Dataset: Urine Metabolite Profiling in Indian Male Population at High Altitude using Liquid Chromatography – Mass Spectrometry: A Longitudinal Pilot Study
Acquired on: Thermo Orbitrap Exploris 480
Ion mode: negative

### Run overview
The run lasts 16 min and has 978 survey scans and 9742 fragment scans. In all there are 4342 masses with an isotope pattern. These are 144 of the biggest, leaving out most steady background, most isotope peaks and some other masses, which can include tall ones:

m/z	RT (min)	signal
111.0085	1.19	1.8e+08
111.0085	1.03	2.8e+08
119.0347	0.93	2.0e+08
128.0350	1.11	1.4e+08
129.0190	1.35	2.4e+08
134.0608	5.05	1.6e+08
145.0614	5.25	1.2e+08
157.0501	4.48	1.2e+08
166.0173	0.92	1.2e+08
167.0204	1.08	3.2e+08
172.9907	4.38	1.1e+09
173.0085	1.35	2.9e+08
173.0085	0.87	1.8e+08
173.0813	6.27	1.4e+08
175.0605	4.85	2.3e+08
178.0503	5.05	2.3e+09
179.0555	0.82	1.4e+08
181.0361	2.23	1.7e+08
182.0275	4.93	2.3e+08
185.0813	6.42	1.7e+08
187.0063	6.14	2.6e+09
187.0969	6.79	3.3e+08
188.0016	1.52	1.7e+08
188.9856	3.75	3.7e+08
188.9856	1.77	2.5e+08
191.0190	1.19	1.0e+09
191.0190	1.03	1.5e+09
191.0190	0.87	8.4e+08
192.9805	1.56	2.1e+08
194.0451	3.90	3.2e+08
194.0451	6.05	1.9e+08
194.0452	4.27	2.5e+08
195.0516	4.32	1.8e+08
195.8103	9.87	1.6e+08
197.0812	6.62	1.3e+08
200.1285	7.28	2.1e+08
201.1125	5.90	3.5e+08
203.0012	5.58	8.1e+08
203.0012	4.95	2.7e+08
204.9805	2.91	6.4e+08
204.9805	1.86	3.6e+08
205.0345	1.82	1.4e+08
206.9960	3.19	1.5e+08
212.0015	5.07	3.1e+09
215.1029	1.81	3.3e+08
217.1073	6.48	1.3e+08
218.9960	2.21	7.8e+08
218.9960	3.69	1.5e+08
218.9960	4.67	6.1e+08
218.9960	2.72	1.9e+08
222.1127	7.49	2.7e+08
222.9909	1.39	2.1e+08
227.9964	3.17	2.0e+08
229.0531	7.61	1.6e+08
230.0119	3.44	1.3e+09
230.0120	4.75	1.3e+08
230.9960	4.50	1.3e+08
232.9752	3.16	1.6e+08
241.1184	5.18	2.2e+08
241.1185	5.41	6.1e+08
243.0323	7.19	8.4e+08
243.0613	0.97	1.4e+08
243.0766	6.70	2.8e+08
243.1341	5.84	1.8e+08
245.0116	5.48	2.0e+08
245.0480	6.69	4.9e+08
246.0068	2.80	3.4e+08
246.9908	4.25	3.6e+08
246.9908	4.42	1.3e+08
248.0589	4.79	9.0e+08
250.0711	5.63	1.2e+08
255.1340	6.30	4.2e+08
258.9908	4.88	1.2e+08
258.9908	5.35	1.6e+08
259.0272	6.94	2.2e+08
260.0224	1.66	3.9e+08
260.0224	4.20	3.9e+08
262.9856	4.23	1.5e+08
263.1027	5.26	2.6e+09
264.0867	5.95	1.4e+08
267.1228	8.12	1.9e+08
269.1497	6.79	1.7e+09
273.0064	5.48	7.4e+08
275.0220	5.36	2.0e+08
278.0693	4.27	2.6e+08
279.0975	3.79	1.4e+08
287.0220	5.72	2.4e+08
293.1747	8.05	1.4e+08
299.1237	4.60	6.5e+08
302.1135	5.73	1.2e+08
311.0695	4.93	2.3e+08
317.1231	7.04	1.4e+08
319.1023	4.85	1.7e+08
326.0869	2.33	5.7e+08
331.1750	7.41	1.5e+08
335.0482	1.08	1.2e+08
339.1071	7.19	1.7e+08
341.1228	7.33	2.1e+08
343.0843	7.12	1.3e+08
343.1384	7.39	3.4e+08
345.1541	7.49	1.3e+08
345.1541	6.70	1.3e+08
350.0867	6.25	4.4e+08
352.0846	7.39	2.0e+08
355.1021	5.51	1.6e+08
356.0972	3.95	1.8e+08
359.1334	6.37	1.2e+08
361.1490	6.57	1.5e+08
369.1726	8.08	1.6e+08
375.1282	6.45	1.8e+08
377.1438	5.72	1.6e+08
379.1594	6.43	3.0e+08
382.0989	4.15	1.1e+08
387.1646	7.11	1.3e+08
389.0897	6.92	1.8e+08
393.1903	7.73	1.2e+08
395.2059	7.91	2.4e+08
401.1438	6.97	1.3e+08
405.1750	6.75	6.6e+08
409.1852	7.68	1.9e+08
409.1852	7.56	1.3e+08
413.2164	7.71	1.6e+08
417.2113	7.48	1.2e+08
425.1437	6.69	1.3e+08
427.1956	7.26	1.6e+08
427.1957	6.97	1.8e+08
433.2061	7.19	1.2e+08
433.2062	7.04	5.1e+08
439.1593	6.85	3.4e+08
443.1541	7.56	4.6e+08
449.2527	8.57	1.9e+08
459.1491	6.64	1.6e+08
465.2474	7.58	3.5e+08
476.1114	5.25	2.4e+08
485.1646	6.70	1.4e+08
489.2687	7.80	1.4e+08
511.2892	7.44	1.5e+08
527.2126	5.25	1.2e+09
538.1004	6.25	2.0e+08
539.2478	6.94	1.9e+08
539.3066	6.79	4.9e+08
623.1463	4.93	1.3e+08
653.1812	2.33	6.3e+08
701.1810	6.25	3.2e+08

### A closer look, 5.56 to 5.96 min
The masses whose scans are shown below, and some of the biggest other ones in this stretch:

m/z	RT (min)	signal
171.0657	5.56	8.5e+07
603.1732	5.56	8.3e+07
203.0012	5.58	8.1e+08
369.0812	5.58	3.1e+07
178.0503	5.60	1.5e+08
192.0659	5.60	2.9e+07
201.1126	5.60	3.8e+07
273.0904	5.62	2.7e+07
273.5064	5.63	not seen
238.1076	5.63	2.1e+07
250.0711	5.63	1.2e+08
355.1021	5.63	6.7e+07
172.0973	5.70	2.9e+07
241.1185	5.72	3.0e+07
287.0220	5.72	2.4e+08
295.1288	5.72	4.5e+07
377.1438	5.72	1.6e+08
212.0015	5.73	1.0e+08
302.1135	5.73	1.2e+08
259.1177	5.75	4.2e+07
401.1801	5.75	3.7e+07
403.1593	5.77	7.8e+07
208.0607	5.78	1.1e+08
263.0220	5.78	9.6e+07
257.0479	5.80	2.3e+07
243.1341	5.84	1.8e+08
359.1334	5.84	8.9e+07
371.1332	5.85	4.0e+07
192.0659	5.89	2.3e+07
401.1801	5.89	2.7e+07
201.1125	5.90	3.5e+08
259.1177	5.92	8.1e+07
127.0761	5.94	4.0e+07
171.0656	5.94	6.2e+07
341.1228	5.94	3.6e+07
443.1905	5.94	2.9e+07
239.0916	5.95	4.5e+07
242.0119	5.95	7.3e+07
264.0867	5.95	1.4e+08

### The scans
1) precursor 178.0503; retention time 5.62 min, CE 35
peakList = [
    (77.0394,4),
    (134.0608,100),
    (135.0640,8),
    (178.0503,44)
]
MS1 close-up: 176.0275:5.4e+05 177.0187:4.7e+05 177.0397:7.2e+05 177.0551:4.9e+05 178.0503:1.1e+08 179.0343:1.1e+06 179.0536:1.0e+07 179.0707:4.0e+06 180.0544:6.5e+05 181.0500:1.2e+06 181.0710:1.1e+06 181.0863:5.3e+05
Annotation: Ion formula C9H8NO3-; adduct and structure open. May be an in-source fragment.
Annotated peaks: 77.0394 C6H5- (C3H3NO3 lost) | 134.0608 C8H8NO- (CO2 lost) | 178.0503 C9H8NO3- precursor

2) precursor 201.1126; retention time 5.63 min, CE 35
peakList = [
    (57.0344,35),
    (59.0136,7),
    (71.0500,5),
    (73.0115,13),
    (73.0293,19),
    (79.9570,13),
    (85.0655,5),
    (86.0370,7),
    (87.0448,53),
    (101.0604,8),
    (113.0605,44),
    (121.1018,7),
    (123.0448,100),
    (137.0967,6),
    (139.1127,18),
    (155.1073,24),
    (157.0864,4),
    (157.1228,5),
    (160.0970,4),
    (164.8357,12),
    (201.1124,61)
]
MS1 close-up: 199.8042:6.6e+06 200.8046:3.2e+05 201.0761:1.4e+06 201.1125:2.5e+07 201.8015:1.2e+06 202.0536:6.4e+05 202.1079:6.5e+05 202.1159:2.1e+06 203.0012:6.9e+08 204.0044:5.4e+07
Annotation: Ion formula C10H17O4-; adduct and structure open.
Annotated peaks: 57.0344 C3H5O- (C7H12O3 lost) | 59.0136 C2H3O2- (C8H14O2 lost) | 71.0500 C4H7O- (C6H10O3 lost) | 73.0293 C3H5O2- (C7H12O2 lost) | 85.0655 C5H9O- (C5H8O3 lost) | 87.0448 C4H7O2- (C6H10O2 lost) | 101.0604 C5H9O2- (C5H8O2 lost) | 113.0605 C6H9O2- (C4H8O2 lost) | 121.1018 C9H13- (CH4O4 lost) | 123.0448 C7H7O2- | 137.0967 C9H13O- (CH2O2 + H2O lost) | 139.1127 C9H15O- (CH2O3 lost) | 155.1073 C9H15O2- (CH2O2 lost) | 157.0864 C8H13O3- (C2H4O lost) | 157.1228 C9H17O2- (CO2 lost) | 201.1124 C10H17O4- precursor

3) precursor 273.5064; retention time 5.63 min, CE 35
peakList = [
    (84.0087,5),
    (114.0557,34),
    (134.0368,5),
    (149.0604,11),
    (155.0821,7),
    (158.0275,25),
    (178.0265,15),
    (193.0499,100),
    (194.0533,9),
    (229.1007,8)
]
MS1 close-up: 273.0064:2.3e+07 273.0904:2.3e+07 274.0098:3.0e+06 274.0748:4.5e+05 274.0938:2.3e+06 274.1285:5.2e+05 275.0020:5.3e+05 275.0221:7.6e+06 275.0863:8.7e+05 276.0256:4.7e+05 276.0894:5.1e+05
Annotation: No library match. No confident formula.

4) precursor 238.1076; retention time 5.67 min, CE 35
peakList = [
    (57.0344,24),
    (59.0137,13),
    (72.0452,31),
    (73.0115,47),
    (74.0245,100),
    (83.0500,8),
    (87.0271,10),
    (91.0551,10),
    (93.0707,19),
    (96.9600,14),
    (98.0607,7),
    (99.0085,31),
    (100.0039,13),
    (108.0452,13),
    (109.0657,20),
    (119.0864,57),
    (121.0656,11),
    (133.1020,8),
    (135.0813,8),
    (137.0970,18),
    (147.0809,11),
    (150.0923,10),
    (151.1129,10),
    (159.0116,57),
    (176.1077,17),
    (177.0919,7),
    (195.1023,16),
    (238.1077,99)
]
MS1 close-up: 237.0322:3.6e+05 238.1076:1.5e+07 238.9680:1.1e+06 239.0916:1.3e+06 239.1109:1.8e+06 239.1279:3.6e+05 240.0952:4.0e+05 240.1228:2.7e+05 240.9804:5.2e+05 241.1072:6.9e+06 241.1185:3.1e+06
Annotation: A weak lead: FA 10:3;O amide of glycine, C12H17NO4, [M-H]-.
Annotated peaks: 57.0344 C3H5O- (C9H11NO3 lost) | 59.0137 C2H3O2- (C10H13NO2 lost) | 72.0452 C3H6NO- (C9H10O3 lost) | 74.0245 C2H4NO2- (C10H12O2 lost) | 83.0500 C5H7O- (C7H9NO3 lost) | 91.0551 C7H7- (C5H9NO4 lost) | 93.0707 C7H9- (C5H7NO4 lost) | 98.0607 C5H8NO- (C7H8O3 lost) | 99.0085 C4H3O3- (C8H13NO lost) | 100.0039 C3H2NO3- (C9H14O lost) | 108.0452 C6H6NO- (C6H10O3 lost) | 109.0657 C7H9O- (C5H7NO3 lost) | 119.0864 C9H11- (C3H5NO4 lost) | 121.0656 C8H9O- (C4H7NO3 lost) | 133.1020 C10H13- (C2H3NO4 lost) | 135.0813 C9H11O- (C3H5NO3 lost) | 137.0970 C9H13O- (C3H3NO3 lost) | 147.0809 C10H11O- (C2H5NO3 lost) | 150.0923 C9H12NO- (C3H4O3 lost) | 151.1129 C10H15O- (C2HNO3 lost) | 176.1077 C11H14NO- (CH2O3 lost) | 177.0919 C11H13O2- (CH3NO2 lost) | 195.1023 C11H15O3- (HNCO lost) | 238.1077 C12H16NO4- precursor

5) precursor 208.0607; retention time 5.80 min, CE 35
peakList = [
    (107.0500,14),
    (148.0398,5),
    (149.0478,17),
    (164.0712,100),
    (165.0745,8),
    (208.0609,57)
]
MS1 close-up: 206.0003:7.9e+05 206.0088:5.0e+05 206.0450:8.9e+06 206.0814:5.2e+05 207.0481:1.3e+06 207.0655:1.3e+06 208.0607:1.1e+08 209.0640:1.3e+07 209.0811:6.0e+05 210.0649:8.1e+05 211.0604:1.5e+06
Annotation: [M-H]- of C10H11NO4; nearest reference COc1ccc(C(=O)NCC(=O)O)cc1, or a close isomer.
Annotated peaks: 148.0398 C8H6NO2- (C2H4O2 lost) | 149.0478 C8H7NO2-• | 164.0712 C9H10NO2- (CO2 lost) | 208.0609 C10H10NO4- precursor

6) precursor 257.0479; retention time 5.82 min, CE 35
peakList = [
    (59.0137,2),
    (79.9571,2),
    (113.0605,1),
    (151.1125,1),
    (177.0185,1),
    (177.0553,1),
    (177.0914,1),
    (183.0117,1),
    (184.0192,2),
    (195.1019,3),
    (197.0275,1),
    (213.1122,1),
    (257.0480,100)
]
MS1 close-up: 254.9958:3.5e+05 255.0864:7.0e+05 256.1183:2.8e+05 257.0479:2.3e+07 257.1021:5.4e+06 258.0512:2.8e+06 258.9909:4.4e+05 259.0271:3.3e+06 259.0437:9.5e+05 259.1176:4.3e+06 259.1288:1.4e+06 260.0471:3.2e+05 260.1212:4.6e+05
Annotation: Ion formula C11H13O5S-; adduct and structure open.
Annotated peaks: 59.0137 C2H3O2- (C9H10O3S lost) | 113.0605 C6H9O2- (C5H4O3S lost) | 177.0185 C9H5O4- | 177.0553 C10H9O3- (CH4O2S lost) | 177.0914 C11H13O2- (SO3 lost) | 183.0117 C8H7O3S- (C3H6O2 lost) | 184.0192 C8H8O3S-• | 197.0275 C9H9O3S- (C2H4O2 lost) | 257.0480 C11H13O5S- precursor

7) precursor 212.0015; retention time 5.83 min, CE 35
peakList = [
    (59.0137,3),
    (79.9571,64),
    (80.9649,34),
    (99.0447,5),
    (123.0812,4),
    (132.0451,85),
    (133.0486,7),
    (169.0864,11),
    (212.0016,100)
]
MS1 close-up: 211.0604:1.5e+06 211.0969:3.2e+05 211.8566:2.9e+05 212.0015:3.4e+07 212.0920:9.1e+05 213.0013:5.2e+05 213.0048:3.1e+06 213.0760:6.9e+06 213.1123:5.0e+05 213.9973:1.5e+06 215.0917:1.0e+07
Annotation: Tentatively Indoxyl sulfate, O=S(=O)(O)Oc1c[nH]c2ccccc12 (C8H7NO4S, [M-H]-). Likely class: Organic sulfuric acids and derivatives.
Possible structures for C8H7NO4S [M-H]- (probability): Indoxyl sulfate, O=S(=O)(O)Oc1c[nH]c2ccccc12: 65% | O=S(=O)(O)Oc1ccc2[nH]ccc2c1 (in silico): 3% | something else: 32%
Annotated peaks: 59.0137 C2H3O2- (C6H3NO2S lost) | 80.9649 HO3S- (C8H5NO lost) | 132.0451 C8H6NO- (SO3 lost) | 212.0016 C8H6NO4S- precursor

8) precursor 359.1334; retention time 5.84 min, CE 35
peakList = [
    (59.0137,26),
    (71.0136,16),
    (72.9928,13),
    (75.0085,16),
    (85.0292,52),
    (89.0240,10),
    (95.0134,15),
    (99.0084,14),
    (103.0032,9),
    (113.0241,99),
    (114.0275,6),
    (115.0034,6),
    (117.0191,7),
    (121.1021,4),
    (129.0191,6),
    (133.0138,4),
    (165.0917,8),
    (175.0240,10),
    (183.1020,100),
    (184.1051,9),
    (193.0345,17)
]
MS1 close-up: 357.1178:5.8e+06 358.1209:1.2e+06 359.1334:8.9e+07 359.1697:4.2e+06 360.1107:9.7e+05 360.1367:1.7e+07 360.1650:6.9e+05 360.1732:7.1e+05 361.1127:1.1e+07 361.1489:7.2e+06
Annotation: Ion C16H23O9-, likely [M-H]- of C16H24O9; structure open.
Possible structures for C16H24O9 [M-H]- (probability): CC(=CC1C(C(=O)OC2OC(C(=O)O)C(O)C(O)C2O)C1(C)C)CO: 12% | something else: 88%
Annotated peaks: 59.0137 C2H3O2- | 71.0136 C3H3O2- | 72.9928 C2HO3- | 75.0085 C2H3O3- | 85.0292 C4H5O2- | 89.0240 C3H5O3- | 95.0134 C5H3O2- | 99.0084 C4H3O3- | 103.0032 C3H3O4- | 113.0241 C5H5O3- | 115.0034 C4H3O4- | 117.0191 C4H5O4- | 121.1021 C9H13- | 129.0191 C5H5O4- | 133.0138 C4H5O5- | 165.0917 C10H13O2- (C6H10O7 lost) | 175.0240 C6H7O6- (C10H16O3 lost) | 183.1020 C10H15O3- (C6H8O6 lost) | 193.0345 C6H9O7- (C10H14O2 lost)

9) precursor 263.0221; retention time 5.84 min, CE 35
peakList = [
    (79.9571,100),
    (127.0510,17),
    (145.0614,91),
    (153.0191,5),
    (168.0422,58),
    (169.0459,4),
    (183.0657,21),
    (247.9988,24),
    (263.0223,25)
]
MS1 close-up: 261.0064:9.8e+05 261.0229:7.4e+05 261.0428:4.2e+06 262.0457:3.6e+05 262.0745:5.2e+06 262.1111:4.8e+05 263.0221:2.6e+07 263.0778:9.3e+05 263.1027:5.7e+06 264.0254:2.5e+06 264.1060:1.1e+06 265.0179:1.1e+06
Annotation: Ion C9H11O7S-, likely [M-H]- of C9H12O7S; structure open. Likely class: Organic sulfuric acids and derivatives.
Possible structures for C9H12O7S [M-H]- (probability): (3,4,5-trimethoxyphenyl) hydrogen sulfate, COc1cc(OS(=O)(=O)O)cc(OC)c1OC (in silico): 11% | something else: 89%
Annotated peaks: 153.0191 C7H5O4- (C2H6O3S lost) | 168.0422 C8H8O4-• | 183.0657 C9H11O4- (SO3 lost) | 247.9988 C8H8O7S-• | 263.0223 C9H11O7S- precursor

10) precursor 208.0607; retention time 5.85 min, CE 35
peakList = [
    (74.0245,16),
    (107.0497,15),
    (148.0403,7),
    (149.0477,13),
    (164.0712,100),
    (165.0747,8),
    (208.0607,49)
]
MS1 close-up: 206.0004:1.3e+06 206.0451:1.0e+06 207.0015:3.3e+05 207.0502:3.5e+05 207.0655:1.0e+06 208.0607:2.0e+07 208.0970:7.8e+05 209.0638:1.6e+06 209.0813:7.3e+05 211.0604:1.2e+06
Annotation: Tentatively COc1ccc(C(=O)NCC(=O)O)cc1 (C10H11NO4, [M-H]-). Likely class: Carboxylic acids and derivatives.
Possible structures for C10H11NO4 [M-H]- (probability): COc1ccc(C(=O)NCC(=O)O)cc1: 58% | COc1cccc(C(=O)NCC(=O)O)c1: 6% | something else: 36%
Annotated peaks: 74.0245 C2H4NO2- (C8H6O2 lost) | 107.0497 C7H7O- (C3H3NO3 lost) | 148.0403 C8H6NO2- (C2H4O2 lost) | 149.0477 C8H7NO2-• | 164.0712 C9H10NO2- (CO2 lost) | 208.0607 C10H10NO4- precursor

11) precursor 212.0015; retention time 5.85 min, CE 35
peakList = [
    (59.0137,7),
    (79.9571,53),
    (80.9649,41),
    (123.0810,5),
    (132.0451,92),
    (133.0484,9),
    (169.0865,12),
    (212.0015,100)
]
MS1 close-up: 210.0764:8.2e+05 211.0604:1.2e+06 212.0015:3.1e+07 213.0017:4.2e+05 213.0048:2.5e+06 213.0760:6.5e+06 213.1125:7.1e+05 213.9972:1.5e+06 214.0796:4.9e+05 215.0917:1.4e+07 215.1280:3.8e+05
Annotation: Tentatively Indoxyl sulfate, O=S(=O)(O)Oc1c[nH]c2ccccc12 (C8H7NO4S, [M-H]-). Likely class: Organic sulfuric acids and derivatives.
Possible structures for C8H7NO4S [M-H]- (probability): Indoxyl sulfate, O=S(=O)(O)Oc1c[nH]c2ccccc12: 65% | O=S(=O)(O)Oc1ccc2[nH]ccc2c1 (in silico): 3% | something else: 32%
Annotated peaks: 59.0137 C2H3O2- (C6H3NO2S lost) | 80.9649 HO3S- (C8H5NO lost) | 132.0451 C8H6NO- (SO3 lost) | 212.0015 C8H6NO4S- precursor

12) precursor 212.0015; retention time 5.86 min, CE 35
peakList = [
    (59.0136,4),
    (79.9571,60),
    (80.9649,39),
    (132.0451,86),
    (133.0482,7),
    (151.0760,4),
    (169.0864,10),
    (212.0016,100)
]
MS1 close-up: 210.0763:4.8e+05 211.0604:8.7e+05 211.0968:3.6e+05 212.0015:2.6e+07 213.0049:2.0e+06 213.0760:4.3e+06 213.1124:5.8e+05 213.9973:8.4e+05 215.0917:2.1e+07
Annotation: Tentatively Indoxyl sulfate, O=S(=O)(O)Oc1c[nH]c2ccccc12 (C8H7NO4S, [M-H]-). Likely class: Organic sulfuric acids and derivatives.
Possible structures for C8H7NO4S [M-H]- (probability): Indoxyl sulfate, O=S(=O)(O)Oc1c[nH]c2ccccc12: 65% | O=S(=O)(O)Oc1ccc2[nH]ccc2c1 (in silico): 3% | something else: 32%
Annotated peaks: 59.0136 C2H3O2- (C6H3NO2S lost) | 80.9649 HO3S- (C8H5NO lost) | 132.0451 C8H6NO- (SO3 lost) | 212.0016 C8H6NO4S- precursor

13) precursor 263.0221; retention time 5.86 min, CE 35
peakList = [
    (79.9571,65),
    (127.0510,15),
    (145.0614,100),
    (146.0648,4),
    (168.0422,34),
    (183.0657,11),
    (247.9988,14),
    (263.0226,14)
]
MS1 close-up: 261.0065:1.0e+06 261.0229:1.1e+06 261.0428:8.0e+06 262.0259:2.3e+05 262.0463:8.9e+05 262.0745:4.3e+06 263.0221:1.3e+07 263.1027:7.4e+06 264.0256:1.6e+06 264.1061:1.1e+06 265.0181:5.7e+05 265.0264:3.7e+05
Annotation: Ion C9H11O7S-, likely [M-H]- of C9H12O7S; structure open. Likely class: Organic sulfuric acids and derivatives.
Possible structures for C9H12O7S [M-H]- (probability): (3,4,5-trimethoxyphenyl) hydrogen sulfate, COc1cc(OS(=O)(=O)O)cc(OC)c1OC (in silico): 11% | something else: 89%
Annotated peaks: 168.0422 C8H8O4-• | 183.0657 C9H11O4- (SO3 lost) | 247.9988 C8H8O7S-• | 263.0226 C9H11O7S- precursor

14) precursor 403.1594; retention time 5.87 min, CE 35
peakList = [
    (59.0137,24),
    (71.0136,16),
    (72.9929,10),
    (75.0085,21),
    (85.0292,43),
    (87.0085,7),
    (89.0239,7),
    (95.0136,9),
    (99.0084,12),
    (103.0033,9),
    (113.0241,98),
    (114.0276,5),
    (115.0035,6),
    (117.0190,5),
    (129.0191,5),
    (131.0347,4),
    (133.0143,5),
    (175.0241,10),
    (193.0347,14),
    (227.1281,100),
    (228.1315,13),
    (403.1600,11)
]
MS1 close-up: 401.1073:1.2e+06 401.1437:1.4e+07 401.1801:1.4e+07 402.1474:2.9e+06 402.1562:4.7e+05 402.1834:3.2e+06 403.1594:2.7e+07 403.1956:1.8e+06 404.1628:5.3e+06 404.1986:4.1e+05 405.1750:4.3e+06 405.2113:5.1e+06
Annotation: Ion C18H27O10-, likely [M-H]- of C18H28O10; structure open.
Annotated peaks: 59.0137 C2H3O2- | 71.0136 C3H3O2- | 72.9929 C2HO3- | 75.0085 C2H3O3- | 85.0292 C4H5O2- | 87.0085 C3H3O3- | 89.0239 C3H5O3- | 95.0136 C5H3O2- | 99.0084 C4H3O3- | 103.0033 C3H3O4- | 113.0241 C5H5O3- | 115.0035 C4H3O4- | 117.0190 C4H5O4- | 129.0191 C5H5O4- | 131.0347 C5H7O4- | 133.0143 C4H5O5- | 175.0241 C6H7O6- | 193.0347 C6H9O7- | 227.1281 C12H19O4- (C6H8O6 lost) | 403.1600 C18H27O10- precursor

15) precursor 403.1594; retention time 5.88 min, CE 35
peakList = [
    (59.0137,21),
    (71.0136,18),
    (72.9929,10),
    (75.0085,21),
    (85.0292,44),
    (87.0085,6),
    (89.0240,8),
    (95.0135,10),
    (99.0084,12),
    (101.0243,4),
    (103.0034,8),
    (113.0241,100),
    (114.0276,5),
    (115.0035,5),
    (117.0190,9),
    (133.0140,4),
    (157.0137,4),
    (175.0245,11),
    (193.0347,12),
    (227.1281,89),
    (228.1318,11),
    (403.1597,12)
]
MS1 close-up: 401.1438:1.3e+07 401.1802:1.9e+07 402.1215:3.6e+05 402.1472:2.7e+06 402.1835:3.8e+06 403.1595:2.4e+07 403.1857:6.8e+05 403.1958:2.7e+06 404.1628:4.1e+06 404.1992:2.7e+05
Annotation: Ion C18H27O10-, likely [M-H]- of C18H28O10; structure open.
Annotated peaks: 59.0137 C2H3O2- | 71.0136 C3H3O2- | 72.9929 C2HO3- | 75.0085 C2H3O3- | 85.0292 C4H5O2- | 87.0085 C3H3O3- | 89.0240 C3H5O3- | 95.0135 C5H3O2- | 99.0084 C4H3O3- | 101.0243 C4H5O3- | 103.0034 C3H3O4- | 113.0241 C5H5O3- | 115.0035 C4H3O4- | 117.0190 C4H5O4- | 133.0140 C4H5O5- | 157.0137 C6H5O5- | 175.0245 C6H7O6- | 193.0347 C6H9O7- | 227.1281 C12H19O4- (C6H8O6 lost) | 403.1597 C18H27O10- precursor

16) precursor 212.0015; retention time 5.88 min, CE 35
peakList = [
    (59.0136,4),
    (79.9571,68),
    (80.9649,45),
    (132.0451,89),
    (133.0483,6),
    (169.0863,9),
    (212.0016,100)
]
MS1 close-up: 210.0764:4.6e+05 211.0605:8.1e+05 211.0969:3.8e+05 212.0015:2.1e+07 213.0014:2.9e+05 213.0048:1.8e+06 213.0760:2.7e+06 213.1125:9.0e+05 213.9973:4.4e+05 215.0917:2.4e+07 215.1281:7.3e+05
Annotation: Tentatively Indoxyl sulfate, O=S(=O)(O)Oc1c[nH]c2ccccc12 (C8H7NO4S, [M-H]-).
Possible structures for C8H7NO4S [M-H]- (probability): Indoxyl sulfate, O=S(=O)(O)Oc1c[nH]c2ccccc12: 65% | O=S(=O)(O)Oc1ccc2[nH]ccc2c1 (in silico): 3% | something else: 32%
Annotated peaks: 59.0136 C2H3O2- (C6H3NO2S lost) | 80.9649 HO3S- (C8H5NO lost) | 132.0451 C8H6NO- (SO3 lost) | 212.0016 C8H6NO4S- precursor

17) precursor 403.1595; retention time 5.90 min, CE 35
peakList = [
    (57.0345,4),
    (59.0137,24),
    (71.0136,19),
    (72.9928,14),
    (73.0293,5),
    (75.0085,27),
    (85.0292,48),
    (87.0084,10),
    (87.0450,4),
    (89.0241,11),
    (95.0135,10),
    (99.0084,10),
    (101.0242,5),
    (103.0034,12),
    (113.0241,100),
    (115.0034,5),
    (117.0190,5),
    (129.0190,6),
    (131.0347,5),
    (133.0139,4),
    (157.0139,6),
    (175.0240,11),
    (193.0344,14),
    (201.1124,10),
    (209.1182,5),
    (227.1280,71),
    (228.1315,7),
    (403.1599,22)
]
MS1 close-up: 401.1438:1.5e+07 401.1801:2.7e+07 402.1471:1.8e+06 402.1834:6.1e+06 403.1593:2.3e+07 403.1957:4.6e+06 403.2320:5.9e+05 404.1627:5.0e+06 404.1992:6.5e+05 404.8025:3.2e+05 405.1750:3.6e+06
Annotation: Ion C18H27O10-, likely [M-H]- of C18H28O10; structure open.
Annotated peaks: 57.0345 C3H5O- | 59.0137 C2H3O2- | 71.0136 C3H3O2- | 72.9928 C2HO3- | 73.0293 C3H5O2- | 75.0085 C2H3O3- | 85.0292 C4H5O2- | 87.0084 C3H3O3- | 87.0450 C4H7O2- | 89.0241 C3H5O3- | 95.0135 C5H3O2- | 99.0084 C4H3O3- | 101.0242 C4H5O3- | 103.0034 C3H3O4- | 113.0241 C5H5O3- | 115.0034 C4H3O4- | 117.0190 C4H5O4- | 129.0190 C5H5O4- | 131.0347 C5H7O4- | 133.0139 C4H5O5- | 157.0139 C6H5O5- | 175.0240 C6H7O6- | 193.0344 C6H9O7- | 201.1124 C10H17O4- | 209.1182 C12H17O3- (C6H10O7 lost) | 227.1280 C12H19O4- (C6H8O6 lost) | 403.1599 C18H27O10- precursor

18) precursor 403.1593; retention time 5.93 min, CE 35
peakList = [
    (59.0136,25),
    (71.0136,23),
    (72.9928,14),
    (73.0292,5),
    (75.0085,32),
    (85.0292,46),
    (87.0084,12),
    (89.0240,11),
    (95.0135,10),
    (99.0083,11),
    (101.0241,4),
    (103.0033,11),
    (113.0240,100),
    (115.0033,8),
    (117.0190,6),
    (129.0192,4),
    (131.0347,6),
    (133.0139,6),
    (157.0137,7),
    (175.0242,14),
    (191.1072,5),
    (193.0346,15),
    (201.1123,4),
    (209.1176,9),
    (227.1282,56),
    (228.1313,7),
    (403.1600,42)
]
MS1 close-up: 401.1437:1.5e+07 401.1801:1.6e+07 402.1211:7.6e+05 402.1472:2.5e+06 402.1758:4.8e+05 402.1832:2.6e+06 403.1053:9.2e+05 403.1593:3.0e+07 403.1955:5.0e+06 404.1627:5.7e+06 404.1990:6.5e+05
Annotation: Ion C18H27O10-, likely [M-H]- of C18H28O10; structure open.
Annotated peaks: 59.0136 C2H3O2- | 71.0136 C3H3O2- | 72.9928 C2HO3- | 73.0292 C3H5O2- | 75.0085 C2H3O3- | 85.0292 C4H5O2- | 87.0084 C3H3O3- | 89.0240 C3H5O3- | 95.0135 C5H3O2- | 99.0083 C4H3O3- | 101.0241 C4H5O3- | 103.0033 C3H3O4- | 113.0240 C5H5O3- | 115.0033 C4H3O4- | 117.0190 C4H5O4- | 129.0192 C5H5O4- | 131.0347 C5H7O4- | 133.0139 C4H5O5- | 157.0137 C6H5O5- | 175.0242 C6H7O6- | 191.1072 C12H15O2- | 193.0346 C6H9O7- | 201.1123 C10H17O4- | 209.1176 C12H17O3- (C6H10O7 lost) | 227.1282 C12H19O4- (C6H8O6 lost) | 403.1600 C18H27O10- precursor

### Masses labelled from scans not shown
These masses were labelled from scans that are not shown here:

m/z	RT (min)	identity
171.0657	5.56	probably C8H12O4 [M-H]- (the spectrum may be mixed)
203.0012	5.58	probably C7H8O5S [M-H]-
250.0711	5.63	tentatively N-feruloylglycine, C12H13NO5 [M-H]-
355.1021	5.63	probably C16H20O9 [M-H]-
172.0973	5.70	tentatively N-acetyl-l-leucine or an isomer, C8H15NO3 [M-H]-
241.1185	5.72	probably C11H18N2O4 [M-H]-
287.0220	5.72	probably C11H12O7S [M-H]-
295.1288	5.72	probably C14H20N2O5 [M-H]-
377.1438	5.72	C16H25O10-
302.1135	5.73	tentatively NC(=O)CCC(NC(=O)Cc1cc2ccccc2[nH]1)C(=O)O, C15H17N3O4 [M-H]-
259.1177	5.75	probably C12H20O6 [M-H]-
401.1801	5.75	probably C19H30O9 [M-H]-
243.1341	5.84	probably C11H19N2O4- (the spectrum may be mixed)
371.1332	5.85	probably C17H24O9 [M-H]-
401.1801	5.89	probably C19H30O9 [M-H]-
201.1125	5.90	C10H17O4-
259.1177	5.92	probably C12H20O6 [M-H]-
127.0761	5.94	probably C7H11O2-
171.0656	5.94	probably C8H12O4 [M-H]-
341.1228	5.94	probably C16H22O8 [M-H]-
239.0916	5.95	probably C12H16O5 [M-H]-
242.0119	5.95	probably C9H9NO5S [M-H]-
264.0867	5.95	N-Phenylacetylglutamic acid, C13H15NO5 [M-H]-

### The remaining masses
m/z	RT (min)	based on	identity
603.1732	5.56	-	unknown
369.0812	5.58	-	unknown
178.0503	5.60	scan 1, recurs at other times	C9H8NO3- (perhaps background, or a peak's tail)
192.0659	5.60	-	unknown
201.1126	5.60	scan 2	C10H17O4-
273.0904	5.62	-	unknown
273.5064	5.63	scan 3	unknown
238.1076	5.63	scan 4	tentatively FA 10:3;O amide of glycine, C12H17NO4 [M-H]-
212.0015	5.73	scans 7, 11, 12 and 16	tentatively Indoxyl sulfate, C8H7NO4S [M-H]-
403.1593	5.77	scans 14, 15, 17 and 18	probably C18H28O10 [M-H]-
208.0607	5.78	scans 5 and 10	tentatively COc1ccc(C(=O)NCC(=O)O)cc1 or an isomer, C10H11NO4 [M-H]-
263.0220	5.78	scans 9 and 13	probably C9H12O7S [M-H]-
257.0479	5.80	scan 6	C11H13O5S-
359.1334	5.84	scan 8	probably C16H24O9 [M-H]-
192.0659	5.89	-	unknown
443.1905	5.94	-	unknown